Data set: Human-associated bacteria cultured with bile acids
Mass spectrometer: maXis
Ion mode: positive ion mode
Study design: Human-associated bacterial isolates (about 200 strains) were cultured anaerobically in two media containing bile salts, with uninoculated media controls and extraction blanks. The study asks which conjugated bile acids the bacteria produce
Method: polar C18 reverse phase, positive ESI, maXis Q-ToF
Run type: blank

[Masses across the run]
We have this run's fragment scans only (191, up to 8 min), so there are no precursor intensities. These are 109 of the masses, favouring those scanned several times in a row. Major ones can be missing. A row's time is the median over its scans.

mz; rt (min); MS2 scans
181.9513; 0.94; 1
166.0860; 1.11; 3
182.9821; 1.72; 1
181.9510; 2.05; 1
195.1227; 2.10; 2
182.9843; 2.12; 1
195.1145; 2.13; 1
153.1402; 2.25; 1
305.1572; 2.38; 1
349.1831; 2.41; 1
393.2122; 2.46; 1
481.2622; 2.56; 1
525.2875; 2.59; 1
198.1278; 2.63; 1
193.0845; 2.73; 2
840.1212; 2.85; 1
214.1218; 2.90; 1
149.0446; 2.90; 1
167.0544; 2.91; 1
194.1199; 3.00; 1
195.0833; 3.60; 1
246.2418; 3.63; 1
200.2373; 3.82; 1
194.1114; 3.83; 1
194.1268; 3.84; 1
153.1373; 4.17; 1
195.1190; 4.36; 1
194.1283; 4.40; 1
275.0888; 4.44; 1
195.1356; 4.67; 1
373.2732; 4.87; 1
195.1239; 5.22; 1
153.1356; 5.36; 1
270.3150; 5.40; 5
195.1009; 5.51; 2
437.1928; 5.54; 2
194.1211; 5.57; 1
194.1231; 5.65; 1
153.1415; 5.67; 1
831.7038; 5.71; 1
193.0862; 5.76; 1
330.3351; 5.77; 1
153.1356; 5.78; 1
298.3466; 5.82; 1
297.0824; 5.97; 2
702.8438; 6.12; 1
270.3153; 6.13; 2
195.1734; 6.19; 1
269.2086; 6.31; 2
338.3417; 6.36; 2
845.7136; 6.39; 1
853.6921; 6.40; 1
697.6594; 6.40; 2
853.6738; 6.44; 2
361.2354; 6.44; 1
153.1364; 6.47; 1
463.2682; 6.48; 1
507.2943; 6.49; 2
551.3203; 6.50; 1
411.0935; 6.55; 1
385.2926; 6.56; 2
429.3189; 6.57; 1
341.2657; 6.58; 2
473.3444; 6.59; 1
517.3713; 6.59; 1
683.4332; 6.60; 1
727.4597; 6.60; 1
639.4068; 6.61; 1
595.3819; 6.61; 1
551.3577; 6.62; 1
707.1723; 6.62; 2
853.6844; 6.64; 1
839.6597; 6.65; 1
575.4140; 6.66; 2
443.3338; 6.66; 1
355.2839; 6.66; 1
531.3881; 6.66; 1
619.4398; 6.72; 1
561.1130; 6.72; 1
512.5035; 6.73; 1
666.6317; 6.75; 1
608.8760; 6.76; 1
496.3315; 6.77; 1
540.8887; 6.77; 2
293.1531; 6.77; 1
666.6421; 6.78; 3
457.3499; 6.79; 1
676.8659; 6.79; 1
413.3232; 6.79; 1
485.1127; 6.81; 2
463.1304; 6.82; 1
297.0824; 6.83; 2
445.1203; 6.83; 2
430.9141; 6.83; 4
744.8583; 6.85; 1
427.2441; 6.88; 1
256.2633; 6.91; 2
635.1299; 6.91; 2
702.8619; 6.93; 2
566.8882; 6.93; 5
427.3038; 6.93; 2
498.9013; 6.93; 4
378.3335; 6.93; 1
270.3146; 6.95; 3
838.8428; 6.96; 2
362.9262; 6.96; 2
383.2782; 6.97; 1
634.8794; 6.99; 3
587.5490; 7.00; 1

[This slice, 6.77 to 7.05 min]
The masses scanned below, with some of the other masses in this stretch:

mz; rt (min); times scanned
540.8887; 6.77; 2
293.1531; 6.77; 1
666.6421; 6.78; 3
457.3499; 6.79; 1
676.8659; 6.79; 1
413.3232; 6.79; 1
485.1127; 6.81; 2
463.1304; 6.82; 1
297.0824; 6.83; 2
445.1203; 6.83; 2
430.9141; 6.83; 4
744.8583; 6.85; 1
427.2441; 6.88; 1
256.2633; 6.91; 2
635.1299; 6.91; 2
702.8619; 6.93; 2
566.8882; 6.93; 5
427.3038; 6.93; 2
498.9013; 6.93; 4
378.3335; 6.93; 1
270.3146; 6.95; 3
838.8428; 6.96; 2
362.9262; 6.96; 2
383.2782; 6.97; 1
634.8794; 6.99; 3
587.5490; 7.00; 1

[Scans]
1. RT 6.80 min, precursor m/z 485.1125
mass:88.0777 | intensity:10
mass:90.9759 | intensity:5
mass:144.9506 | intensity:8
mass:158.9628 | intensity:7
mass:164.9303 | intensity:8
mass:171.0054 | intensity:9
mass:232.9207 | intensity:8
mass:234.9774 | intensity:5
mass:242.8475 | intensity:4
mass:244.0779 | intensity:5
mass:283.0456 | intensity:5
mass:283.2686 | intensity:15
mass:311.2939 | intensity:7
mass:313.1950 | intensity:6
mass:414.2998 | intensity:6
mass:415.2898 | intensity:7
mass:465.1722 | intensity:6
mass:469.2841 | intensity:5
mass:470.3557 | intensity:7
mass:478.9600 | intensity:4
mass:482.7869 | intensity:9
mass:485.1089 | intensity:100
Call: Tentative composition C23H21F3N2NaO3S+. This ion alone may not settle the call.

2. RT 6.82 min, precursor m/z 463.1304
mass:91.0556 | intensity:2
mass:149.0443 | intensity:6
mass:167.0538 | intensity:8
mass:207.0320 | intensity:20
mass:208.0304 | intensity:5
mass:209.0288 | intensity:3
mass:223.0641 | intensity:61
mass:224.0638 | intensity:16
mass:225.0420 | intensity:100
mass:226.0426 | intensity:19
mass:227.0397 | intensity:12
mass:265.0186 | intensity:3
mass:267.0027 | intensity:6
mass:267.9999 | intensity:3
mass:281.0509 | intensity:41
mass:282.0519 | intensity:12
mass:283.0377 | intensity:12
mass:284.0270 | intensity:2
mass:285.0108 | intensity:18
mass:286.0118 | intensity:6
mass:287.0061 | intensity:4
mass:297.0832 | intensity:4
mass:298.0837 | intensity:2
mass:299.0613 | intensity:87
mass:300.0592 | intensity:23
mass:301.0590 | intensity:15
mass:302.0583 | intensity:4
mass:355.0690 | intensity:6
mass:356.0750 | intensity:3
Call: Formula: undetermined. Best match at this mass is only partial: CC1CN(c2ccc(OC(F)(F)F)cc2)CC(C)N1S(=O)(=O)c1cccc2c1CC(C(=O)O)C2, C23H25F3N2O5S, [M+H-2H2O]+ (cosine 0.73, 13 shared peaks).

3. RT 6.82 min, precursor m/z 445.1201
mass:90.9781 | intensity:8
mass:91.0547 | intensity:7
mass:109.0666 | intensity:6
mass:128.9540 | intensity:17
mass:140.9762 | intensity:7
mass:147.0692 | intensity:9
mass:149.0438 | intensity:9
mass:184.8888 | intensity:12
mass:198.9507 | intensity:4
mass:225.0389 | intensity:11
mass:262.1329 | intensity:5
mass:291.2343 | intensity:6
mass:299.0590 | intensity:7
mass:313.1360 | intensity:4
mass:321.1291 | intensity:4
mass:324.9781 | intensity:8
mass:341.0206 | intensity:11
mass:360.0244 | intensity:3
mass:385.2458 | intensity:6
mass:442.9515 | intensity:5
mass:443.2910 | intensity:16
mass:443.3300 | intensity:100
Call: Reads as siloxane background ion.

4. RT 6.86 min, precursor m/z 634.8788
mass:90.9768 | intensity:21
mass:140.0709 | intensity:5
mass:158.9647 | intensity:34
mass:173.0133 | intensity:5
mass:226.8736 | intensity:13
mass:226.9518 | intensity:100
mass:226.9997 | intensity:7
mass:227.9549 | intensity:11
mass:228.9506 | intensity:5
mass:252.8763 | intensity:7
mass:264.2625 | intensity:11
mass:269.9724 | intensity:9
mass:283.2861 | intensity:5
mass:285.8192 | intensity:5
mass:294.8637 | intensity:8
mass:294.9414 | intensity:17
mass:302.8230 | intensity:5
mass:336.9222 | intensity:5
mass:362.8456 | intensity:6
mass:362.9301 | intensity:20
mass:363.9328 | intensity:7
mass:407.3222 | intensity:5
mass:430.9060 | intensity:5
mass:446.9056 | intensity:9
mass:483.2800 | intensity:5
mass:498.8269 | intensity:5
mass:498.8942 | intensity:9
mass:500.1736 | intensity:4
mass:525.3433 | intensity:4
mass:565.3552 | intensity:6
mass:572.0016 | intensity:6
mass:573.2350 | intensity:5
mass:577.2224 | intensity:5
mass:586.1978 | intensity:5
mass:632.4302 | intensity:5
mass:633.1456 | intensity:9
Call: Reads as salt cluster ion.

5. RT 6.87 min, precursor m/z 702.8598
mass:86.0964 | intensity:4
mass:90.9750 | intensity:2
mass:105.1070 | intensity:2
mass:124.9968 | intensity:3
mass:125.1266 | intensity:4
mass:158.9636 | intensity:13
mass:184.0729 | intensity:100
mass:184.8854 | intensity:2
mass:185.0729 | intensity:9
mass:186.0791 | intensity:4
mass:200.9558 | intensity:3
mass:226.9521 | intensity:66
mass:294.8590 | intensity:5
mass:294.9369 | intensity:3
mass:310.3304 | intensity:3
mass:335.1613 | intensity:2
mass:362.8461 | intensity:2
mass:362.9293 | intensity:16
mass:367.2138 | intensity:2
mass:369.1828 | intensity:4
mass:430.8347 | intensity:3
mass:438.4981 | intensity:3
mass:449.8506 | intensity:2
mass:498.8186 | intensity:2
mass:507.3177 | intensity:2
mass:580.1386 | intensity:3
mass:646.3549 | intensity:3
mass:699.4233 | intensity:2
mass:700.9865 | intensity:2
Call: Reads as salt cluster ion. This scan alone may not settle the call.

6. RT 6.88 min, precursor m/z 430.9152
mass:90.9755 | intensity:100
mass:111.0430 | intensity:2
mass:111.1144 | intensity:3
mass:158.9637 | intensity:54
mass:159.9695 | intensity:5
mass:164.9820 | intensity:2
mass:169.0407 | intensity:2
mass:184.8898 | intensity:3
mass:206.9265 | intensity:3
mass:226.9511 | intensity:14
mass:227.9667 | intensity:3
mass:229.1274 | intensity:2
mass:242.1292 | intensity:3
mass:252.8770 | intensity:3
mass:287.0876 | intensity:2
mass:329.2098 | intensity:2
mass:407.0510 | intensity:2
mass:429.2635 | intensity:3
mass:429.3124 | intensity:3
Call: Reads as salt cluster ion.

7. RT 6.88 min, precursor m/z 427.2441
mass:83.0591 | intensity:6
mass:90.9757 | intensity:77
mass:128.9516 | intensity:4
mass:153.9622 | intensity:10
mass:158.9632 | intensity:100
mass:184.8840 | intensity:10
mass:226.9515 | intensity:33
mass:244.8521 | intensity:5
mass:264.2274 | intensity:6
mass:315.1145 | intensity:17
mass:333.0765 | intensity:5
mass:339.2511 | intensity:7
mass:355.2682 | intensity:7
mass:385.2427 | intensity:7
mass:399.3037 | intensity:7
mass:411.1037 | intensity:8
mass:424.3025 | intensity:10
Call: Tentative composition C24H36NaO5+. This scan alone may not settle the call. Much of the strong signal is not assigned to this ion.

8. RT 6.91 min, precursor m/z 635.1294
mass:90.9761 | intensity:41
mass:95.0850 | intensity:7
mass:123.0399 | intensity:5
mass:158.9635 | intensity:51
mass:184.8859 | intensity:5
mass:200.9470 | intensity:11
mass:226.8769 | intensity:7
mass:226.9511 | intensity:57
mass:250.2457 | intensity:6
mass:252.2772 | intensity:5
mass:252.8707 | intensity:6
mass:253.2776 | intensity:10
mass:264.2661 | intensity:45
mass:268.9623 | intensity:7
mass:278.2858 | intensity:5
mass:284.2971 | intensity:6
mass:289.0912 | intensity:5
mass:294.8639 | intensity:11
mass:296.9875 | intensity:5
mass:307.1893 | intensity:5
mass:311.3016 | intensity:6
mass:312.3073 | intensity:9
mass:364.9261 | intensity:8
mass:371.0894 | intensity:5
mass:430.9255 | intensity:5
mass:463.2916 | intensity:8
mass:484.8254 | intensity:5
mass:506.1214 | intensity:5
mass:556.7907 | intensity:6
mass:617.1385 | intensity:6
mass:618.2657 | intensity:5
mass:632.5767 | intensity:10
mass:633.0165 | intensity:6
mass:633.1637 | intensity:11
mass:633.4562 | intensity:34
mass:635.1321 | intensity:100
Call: Reads as inorganic or metal-containing ion. This scan alone may not settle the call.

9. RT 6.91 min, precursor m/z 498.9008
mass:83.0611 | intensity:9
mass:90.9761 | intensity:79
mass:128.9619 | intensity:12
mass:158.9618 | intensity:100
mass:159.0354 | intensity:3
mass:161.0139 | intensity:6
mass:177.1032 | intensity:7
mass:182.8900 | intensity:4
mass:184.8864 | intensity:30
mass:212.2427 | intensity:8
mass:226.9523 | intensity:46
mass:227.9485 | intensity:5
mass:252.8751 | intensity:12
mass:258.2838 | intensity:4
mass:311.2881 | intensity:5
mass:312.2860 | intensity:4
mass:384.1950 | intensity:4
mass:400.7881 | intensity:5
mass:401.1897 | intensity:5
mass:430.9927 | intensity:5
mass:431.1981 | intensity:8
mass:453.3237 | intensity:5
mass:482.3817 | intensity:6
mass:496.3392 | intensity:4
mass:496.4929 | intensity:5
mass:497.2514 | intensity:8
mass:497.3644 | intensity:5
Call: Reads as salt cluster ion.

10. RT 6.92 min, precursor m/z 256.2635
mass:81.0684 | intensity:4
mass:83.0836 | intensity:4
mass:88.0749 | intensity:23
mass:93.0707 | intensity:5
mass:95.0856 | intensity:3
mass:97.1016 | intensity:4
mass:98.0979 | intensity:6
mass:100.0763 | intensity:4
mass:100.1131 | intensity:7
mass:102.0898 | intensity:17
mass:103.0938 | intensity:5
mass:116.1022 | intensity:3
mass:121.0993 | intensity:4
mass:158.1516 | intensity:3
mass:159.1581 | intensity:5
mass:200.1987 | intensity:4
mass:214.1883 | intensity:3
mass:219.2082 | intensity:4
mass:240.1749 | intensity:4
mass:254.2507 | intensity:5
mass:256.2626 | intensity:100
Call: Likely formula C16H33NO ([M+H]+, ion C16H34NO+).

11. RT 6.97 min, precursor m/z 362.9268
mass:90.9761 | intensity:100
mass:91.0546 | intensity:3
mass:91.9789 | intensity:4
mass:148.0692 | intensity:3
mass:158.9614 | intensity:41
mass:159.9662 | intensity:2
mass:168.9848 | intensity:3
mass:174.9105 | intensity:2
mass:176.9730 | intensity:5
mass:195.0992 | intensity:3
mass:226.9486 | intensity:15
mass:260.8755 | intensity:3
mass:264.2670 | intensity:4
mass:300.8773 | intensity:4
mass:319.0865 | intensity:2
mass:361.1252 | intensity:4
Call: Reads as salt cluster ion.

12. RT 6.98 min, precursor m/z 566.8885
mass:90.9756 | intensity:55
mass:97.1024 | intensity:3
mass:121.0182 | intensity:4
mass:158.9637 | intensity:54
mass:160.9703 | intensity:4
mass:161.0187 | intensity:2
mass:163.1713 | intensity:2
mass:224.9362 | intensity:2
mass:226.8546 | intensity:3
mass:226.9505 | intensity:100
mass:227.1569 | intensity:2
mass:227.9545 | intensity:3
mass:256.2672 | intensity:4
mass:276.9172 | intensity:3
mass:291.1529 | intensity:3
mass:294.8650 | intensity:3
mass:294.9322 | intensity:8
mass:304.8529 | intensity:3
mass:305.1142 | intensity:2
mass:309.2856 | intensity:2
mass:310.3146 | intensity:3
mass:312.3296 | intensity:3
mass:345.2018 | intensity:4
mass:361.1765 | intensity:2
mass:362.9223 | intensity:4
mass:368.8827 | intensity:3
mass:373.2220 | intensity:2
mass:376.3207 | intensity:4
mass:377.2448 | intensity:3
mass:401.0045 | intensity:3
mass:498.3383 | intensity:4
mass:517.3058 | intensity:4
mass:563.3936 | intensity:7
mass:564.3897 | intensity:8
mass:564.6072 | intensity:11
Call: Reads as salt cluster ion.

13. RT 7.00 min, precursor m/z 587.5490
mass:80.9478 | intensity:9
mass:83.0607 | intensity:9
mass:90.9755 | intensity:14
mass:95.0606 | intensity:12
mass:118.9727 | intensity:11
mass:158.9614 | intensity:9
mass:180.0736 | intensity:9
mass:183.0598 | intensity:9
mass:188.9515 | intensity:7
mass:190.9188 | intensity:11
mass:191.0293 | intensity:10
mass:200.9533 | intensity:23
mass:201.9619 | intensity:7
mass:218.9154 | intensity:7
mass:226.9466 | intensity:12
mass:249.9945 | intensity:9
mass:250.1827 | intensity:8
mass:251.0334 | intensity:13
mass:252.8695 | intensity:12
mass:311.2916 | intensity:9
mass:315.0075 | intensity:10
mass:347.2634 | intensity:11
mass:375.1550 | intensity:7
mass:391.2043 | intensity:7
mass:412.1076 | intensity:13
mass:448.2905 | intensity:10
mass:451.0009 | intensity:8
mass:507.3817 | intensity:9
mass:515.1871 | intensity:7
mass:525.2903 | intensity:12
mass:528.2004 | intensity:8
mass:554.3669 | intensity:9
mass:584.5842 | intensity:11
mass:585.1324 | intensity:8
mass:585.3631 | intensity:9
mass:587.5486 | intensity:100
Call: Small ions: 95.0606 C5H7N2+, 83.0607 C4H7N2+. Formula: undetermined. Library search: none.

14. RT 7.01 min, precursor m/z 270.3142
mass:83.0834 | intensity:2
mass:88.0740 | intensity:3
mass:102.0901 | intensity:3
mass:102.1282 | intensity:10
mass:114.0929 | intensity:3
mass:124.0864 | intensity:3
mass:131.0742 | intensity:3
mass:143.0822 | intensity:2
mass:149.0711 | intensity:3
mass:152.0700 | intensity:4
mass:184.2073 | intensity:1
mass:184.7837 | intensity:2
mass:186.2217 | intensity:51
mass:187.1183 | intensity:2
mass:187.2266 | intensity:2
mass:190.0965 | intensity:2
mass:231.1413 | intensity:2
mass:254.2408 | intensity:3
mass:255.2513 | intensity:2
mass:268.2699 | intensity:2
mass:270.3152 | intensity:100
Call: Composition C18H40N+; not identified further. Class: Organonitrogen compounds. This scan alone may not settle the call.
Peaks: 102.1282 C6H16N+; 186.2217 C12H28N+; 270.3152 C18H40N+ (precursor)

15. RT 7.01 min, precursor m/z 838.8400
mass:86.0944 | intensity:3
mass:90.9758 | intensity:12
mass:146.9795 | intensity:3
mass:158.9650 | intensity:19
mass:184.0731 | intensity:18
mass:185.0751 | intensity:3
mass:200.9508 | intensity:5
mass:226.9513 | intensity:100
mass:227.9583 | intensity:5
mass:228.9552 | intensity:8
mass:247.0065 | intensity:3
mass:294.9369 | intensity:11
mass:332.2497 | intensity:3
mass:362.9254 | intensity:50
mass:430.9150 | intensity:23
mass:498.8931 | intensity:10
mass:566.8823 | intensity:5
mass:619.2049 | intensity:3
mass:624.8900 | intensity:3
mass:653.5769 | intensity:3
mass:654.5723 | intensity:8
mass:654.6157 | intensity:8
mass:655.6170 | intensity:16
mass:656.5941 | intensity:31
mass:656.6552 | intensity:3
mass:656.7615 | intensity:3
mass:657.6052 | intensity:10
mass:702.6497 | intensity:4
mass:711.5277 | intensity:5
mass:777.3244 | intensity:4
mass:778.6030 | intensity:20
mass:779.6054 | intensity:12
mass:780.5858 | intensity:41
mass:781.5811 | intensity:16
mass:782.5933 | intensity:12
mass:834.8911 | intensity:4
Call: Reads as salt cluster ion. This scan alone may not settle the call.

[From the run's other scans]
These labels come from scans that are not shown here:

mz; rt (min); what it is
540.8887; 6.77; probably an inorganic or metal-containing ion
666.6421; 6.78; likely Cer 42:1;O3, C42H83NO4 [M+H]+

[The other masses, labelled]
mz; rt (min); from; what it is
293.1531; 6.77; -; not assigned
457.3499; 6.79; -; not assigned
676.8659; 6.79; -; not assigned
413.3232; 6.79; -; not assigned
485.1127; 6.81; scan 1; tentatively C23H21F3N2NaO3S+
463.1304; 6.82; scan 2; not assigned
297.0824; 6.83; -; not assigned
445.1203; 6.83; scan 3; probably a siloxane background ion
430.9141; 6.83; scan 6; probably a salt cluster ion
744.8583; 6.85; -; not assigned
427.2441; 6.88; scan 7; tentatively C24H36NaO5+ (the spectrum may be mixed)
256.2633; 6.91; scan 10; probably C16H33NO [M+H]+
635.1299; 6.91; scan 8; probably an inorganic or metal-containing ion
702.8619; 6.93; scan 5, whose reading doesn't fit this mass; not assigned
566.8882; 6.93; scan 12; probably a salt cluster ion
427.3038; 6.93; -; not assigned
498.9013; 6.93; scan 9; probably a salt cluster ion
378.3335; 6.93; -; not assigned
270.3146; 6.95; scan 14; probably C18H40N+
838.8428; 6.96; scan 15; probably a salt cluster ion
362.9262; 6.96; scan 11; probably a salt cluster ion
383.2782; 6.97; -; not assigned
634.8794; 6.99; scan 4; probably a salt cluster ion
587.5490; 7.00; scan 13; not assigned